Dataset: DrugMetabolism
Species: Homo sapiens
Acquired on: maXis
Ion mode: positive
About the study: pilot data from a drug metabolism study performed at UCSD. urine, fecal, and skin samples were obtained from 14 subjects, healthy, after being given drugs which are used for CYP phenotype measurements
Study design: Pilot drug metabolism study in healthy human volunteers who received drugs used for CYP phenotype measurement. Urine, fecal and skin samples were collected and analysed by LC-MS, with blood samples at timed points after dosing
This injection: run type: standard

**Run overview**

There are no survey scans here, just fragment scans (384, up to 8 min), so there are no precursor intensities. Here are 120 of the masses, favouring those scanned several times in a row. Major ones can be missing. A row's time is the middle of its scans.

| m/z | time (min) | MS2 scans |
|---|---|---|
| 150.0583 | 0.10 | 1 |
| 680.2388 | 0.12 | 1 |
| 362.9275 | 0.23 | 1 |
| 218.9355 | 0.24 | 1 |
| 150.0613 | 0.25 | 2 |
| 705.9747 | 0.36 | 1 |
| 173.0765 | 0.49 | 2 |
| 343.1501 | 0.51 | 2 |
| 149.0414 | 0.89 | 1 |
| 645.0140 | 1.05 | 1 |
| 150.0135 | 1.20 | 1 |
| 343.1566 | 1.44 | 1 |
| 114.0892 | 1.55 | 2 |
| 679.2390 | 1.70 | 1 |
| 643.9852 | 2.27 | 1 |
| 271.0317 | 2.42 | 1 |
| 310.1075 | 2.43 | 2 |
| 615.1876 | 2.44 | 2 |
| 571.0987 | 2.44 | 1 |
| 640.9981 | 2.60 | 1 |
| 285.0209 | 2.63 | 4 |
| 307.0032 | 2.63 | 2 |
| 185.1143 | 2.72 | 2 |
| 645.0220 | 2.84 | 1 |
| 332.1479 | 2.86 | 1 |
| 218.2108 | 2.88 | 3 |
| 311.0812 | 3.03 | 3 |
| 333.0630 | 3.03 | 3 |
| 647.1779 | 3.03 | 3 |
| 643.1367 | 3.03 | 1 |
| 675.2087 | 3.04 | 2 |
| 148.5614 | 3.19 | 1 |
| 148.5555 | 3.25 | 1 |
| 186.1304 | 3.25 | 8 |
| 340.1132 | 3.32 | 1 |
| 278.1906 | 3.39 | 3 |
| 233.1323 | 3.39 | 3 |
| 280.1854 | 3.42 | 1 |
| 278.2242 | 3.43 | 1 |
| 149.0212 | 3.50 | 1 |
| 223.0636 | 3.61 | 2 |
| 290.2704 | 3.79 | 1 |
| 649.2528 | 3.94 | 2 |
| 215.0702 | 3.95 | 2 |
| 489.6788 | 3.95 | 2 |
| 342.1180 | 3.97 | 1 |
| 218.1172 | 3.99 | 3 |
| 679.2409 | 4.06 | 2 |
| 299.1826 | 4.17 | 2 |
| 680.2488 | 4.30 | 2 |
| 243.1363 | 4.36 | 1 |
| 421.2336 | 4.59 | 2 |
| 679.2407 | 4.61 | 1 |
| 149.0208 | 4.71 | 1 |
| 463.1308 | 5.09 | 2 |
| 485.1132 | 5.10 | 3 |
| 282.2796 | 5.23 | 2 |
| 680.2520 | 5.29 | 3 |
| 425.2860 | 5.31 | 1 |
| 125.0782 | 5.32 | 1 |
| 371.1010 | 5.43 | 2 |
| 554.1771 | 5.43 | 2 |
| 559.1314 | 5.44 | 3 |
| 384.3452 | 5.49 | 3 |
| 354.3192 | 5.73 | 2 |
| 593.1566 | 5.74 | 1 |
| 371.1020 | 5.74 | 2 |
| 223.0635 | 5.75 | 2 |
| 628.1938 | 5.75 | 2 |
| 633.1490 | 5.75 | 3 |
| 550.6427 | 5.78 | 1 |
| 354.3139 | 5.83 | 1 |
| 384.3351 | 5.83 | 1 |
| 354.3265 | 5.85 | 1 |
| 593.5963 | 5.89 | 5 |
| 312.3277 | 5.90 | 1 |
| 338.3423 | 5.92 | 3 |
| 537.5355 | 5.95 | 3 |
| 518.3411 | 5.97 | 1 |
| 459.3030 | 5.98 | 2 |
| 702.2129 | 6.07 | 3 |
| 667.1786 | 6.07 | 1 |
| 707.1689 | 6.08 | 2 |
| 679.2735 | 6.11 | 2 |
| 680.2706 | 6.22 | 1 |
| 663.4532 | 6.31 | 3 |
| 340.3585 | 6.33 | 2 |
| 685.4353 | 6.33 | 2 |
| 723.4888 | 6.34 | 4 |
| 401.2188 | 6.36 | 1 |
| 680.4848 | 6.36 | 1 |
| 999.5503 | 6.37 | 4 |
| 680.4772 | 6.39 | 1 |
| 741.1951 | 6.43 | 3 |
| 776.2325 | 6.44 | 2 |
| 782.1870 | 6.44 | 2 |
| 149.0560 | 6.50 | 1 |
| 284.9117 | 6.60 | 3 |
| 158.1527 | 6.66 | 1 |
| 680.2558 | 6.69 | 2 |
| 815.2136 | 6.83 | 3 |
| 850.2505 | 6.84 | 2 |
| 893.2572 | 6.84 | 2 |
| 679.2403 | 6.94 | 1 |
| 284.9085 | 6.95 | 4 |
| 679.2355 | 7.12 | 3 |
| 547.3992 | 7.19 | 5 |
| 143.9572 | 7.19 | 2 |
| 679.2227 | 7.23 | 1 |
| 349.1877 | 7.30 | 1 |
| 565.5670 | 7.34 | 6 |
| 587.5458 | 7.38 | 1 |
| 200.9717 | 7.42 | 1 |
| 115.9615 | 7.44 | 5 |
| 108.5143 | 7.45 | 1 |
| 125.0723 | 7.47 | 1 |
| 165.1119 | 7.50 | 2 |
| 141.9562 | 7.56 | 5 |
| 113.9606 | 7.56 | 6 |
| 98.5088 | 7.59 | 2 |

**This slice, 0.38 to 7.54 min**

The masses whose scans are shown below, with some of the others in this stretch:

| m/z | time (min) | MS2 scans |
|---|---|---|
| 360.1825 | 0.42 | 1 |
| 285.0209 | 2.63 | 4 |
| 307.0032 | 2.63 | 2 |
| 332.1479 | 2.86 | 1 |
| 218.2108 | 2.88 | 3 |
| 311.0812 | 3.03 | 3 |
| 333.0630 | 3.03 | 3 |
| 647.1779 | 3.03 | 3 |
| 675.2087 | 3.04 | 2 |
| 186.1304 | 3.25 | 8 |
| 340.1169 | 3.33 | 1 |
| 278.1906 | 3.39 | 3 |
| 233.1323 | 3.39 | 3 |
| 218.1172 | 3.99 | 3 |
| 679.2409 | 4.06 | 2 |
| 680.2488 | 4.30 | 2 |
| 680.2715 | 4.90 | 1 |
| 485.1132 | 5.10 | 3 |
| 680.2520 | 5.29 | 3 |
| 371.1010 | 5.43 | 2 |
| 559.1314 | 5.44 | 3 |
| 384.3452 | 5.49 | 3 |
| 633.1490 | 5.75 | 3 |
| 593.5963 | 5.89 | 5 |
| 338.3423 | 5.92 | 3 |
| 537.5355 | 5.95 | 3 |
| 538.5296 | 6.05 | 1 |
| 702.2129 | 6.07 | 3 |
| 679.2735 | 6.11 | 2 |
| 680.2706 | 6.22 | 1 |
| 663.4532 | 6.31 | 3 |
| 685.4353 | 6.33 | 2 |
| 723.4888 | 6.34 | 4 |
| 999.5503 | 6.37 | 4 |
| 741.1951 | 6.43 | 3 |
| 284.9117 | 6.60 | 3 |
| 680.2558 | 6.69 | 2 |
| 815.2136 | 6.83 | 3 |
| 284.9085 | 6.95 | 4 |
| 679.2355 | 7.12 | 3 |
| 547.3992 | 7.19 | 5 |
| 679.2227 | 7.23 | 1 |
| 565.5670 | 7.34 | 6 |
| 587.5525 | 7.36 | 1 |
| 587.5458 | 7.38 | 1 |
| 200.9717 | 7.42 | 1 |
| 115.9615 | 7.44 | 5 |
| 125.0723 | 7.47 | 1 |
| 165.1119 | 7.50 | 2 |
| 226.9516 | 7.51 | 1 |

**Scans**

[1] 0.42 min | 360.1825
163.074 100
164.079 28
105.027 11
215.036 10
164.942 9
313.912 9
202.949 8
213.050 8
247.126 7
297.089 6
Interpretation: Tentative composition C20H26NO5+. This ion alone may not settle the call.
Annotated peaks: 163.074 C10H11O2+

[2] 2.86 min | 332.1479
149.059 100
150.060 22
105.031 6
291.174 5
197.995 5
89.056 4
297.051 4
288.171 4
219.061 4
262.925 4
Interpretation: Tentative composition C18H22NO5+. This ion alone may not settle the call.
Annotated peaks: 105.031 C7H5O+; 149.059 C9H9O2+

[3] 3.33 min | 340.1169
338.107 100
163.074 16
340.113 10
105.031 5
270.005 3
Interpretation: Tentative composition C17H19NNaO5+. This ion alone may not settle the call. Much of the strong signal is not assigned to this ion.

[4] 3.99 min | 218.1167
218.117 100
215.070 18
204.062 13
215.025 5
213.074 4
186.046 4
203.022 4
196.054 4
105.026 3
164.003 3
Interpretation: Tentative composition C13H16NO2+. The call may need more than this one scan.

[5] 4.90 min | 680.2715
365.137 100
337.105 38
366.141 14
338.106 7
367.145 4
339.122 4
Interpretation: Tentative formulas, best first: C36H42NO12+ 0.11.

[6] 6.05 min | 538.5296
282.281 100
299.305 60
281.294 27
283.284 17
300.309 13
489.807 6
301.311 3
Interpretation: Tentative formulas, best first: C33H68N3O2+ 0.13.

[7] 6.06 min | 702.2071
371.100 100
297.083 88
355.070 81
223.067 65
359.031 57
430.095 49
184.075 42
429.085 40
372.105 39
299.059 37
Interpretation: Likely siloxane background ion. This scan alone may not settle the call.

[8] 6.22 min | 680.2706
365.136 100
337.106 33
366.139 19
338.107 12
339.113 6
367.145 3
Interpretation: Tentative formulas, best first: C36H42NO12+ 0.13.

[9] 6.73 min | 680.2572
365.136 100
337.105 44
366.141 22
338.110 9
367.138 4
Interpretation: Tentative formulas, best first: C32H42NO15+ 0.13.

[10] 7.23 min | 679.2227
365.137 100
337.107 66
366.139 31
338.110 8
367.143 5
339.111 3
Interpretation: Tentative formulas, best first: C30H40NaO16+ 0.08.

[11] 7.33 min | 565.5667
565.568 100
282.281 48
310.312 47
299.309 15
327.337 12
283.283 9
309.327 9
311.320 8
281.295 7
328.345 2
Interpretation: [M+H]+ of C36H72N2O2; probably N-[2-(hexadecanoylamino)ethyl]octadecanamide, CCCCCCCCCCCCCCCCCC(=O)NCCNC(=O)CCCCCCCCCCCCCCC or a near isomer.
Annotated peaks: 281.295 C18H37N2+; 282.281 C18H36NO+; 309.327 C20H41N2+; 310.312 C20H40NO+; 327.337 C20H43N2O+; 565.568 C36H73N2O2+ (precursor)

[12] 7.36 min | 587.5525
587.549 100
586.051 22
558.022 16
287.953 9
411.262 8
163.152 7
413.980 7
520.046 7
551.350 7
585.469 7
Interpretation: Elutes with scan 11, and the two masses fit one molecule, C36H72N2O2, as [M+H]+ there and [M+Na]+ here. So this ion is probably C36H72N2NaO2+.

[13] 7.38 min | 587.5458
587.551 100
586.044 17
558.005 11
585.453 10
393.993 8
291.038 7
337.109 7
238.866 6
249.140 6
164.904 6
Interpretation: Elutes with scan 11, and the two masses fit one molecule, C36H72N2O2, as [M+H]+ there and [M+Na]+ here. So this ion is probably C36H72N2NaO2+.

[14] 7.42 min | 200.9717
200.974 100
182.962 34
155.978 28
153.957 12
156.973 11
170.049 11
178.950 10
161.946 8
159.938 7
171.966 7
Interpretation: Likely inorganic or metal-containing ion. This scan alone may not settle the call.

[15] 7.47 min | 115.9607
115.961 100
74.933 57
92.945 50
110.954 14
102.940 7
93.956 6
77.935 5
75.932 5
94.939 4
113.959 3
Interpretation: Likely inorganic or metal-containing ion. This scan alone may not settle the call.

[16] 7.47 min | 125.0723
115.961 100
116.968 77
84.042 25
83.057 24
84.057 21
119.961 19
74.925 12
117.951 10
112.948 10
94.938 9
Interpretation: Likely inorganic or metal-containing ion. This scan alone may not settle the call.

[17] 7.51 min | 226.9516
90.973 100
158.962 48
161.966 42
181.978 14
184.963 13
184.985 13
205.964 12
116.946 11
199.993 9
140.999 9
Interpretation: Likely salt cluster ion. This scan alone may not settle the call.

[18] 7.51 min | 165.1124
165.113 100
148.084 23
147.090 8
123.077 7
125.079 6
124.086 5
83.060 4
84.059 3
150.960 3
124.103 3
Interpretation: The ion is C8H13N4+. This scan alone may not settle the call.

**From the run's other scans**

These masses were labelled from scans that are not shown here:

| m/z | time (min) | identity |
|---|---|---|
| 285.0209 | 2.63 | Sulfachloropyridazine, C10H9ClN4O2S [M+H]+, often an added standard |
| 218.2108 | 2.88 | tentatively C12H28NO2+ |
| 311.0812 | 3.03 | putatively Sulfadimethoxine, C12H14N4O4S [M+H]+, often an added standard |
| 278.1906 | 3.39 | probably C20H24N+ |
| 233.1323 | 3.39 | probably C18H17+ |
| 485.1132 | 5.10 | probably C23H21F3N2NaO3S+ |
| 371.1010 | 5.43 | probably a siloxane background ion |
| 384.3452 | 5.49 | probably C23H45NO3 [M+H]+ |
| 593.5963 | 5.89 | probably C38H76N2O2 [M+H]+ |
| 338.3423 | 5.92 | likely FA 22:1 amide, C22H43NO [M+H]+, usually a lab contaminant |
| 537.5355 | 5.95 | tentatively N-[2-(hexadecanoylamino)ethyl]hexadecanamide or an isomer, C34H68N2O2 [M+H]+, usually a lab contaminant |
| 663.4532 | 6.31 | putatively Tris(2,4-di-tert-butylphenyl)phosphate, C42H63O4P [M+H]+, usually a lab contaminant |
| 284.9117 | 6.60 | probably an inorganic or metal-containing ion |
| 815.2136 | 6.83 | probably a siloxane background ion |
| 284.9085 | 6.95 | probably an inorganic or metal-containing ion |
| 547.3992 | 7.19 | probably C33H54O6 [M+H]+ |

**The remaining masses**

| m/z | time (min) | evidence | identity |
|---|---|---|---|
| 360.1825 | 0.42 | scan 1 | tentatively C20H26NO5+ |
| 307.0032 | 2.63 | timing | probably [M+Na]+ of the molecule that gives 285.0209 (Sulfachloropyridazine), often an added standard |
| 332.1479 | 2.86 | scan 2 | tentatively C18H22NO5+ |
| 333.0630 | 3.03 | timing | probably [M+Na]+ of the molecule that gives 311.0812 (putatively Sulfadimethoxine), often an added standard |
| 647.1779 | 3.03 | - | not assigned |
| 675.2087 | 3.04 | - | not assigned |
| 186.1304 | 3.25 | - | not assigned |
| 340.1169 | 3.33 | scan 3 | tentatively C17H19NNaO5+ (the spectrum may be mixed) |
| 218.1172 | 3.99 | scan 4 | tentatively C13H16NO2+ |
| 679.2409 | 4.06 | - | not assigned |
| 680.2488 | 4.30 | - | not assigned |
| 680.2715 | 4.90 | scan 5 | not assigned |
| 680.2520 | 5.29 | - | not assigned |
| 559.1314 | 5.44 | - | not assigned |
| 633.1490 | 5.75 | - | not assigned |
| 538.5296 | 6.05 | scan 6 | not assigned |
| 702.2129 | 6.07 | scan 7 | probably a siloxane background ion |
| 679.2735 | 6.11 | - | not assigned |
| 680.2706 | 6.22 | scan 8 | not assigned |
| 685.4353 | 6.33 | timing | probably [M+Na]+ of the molecule that gives 663.4532 (putatively Tris(2,4-di-tert-butylphenyl)phosphate), usually a lab contaminant |
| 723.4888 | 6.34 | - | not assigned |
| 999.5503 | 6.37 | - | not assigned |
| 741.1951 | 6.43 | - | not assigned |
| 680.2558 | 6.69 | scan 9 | not assigned |
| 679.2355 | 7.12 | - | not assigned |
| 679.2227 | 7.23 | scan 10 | not assigned |
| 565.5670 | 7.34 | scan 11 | likely N-[2-(hexadecanoylamino)ethyl]octadecanamide or an isomer, C36H72N2O2 [M+H]+, usually a lab contaminant |
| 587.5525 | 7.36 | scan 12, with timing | probably [M+Na]+ of the molecule that gives 565.5670 (likely N-[2-(hexadecanoylamino)ethyl]octadecanamide or an isomer), usually a lab contaminant |
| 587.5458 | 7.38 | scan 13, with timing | probably [M+Na]+ of the molecule that gives 565.5670 (likely N-[2-(hexadecanoylamino)ethyl]octadecanamide or an isomer), usually a lab contaminant |
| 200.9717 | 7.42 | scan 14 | probably an inorganic or metal-containing ion |
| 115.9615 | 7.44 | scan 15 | probably an inorganic or metal-containing ion |
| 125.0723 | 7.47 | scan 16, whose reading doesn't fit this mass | not assigned |
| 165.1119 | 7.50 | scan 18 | probably C8H13N4+ |
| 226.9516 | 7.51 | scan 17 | probably a salt cluster ion |

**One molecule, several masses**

- At 2.63 min, 2 masses probably come from one molecule, Sulfachloropyridazine (C10H9ClN4O2S), often an added standard: 285.0209 [M+H]+ and 307.0032 [M+Na]+.
- At 3.03 min, 2 masses probably come from one molecule, putatively Sulfadimethoxine (C12H14N4O4S), often an added standard: 311.0812 [M+H]+ and 333.0630 [M+Na]+.
- At 6.31 min, 2 masses probably come from one molecule, putatively Tris(2,4-di-tert-butylphenyl)phosphate (C42H63O4P), usually a lab contaminant: 663.4532 [M+H]+ and 685.4353 [M+Na]+.
- At 7.34 min, 3 masses probably come from one molecule, likely N-[2-(hexadecanoylamino)ethyl]octadecanamide or an isomer (C36H72N2O2), usually a lab contaminant: 565.5670 [M+H]+, 587.5458 [M+Na]+ and 587.5525 [M+Na]+.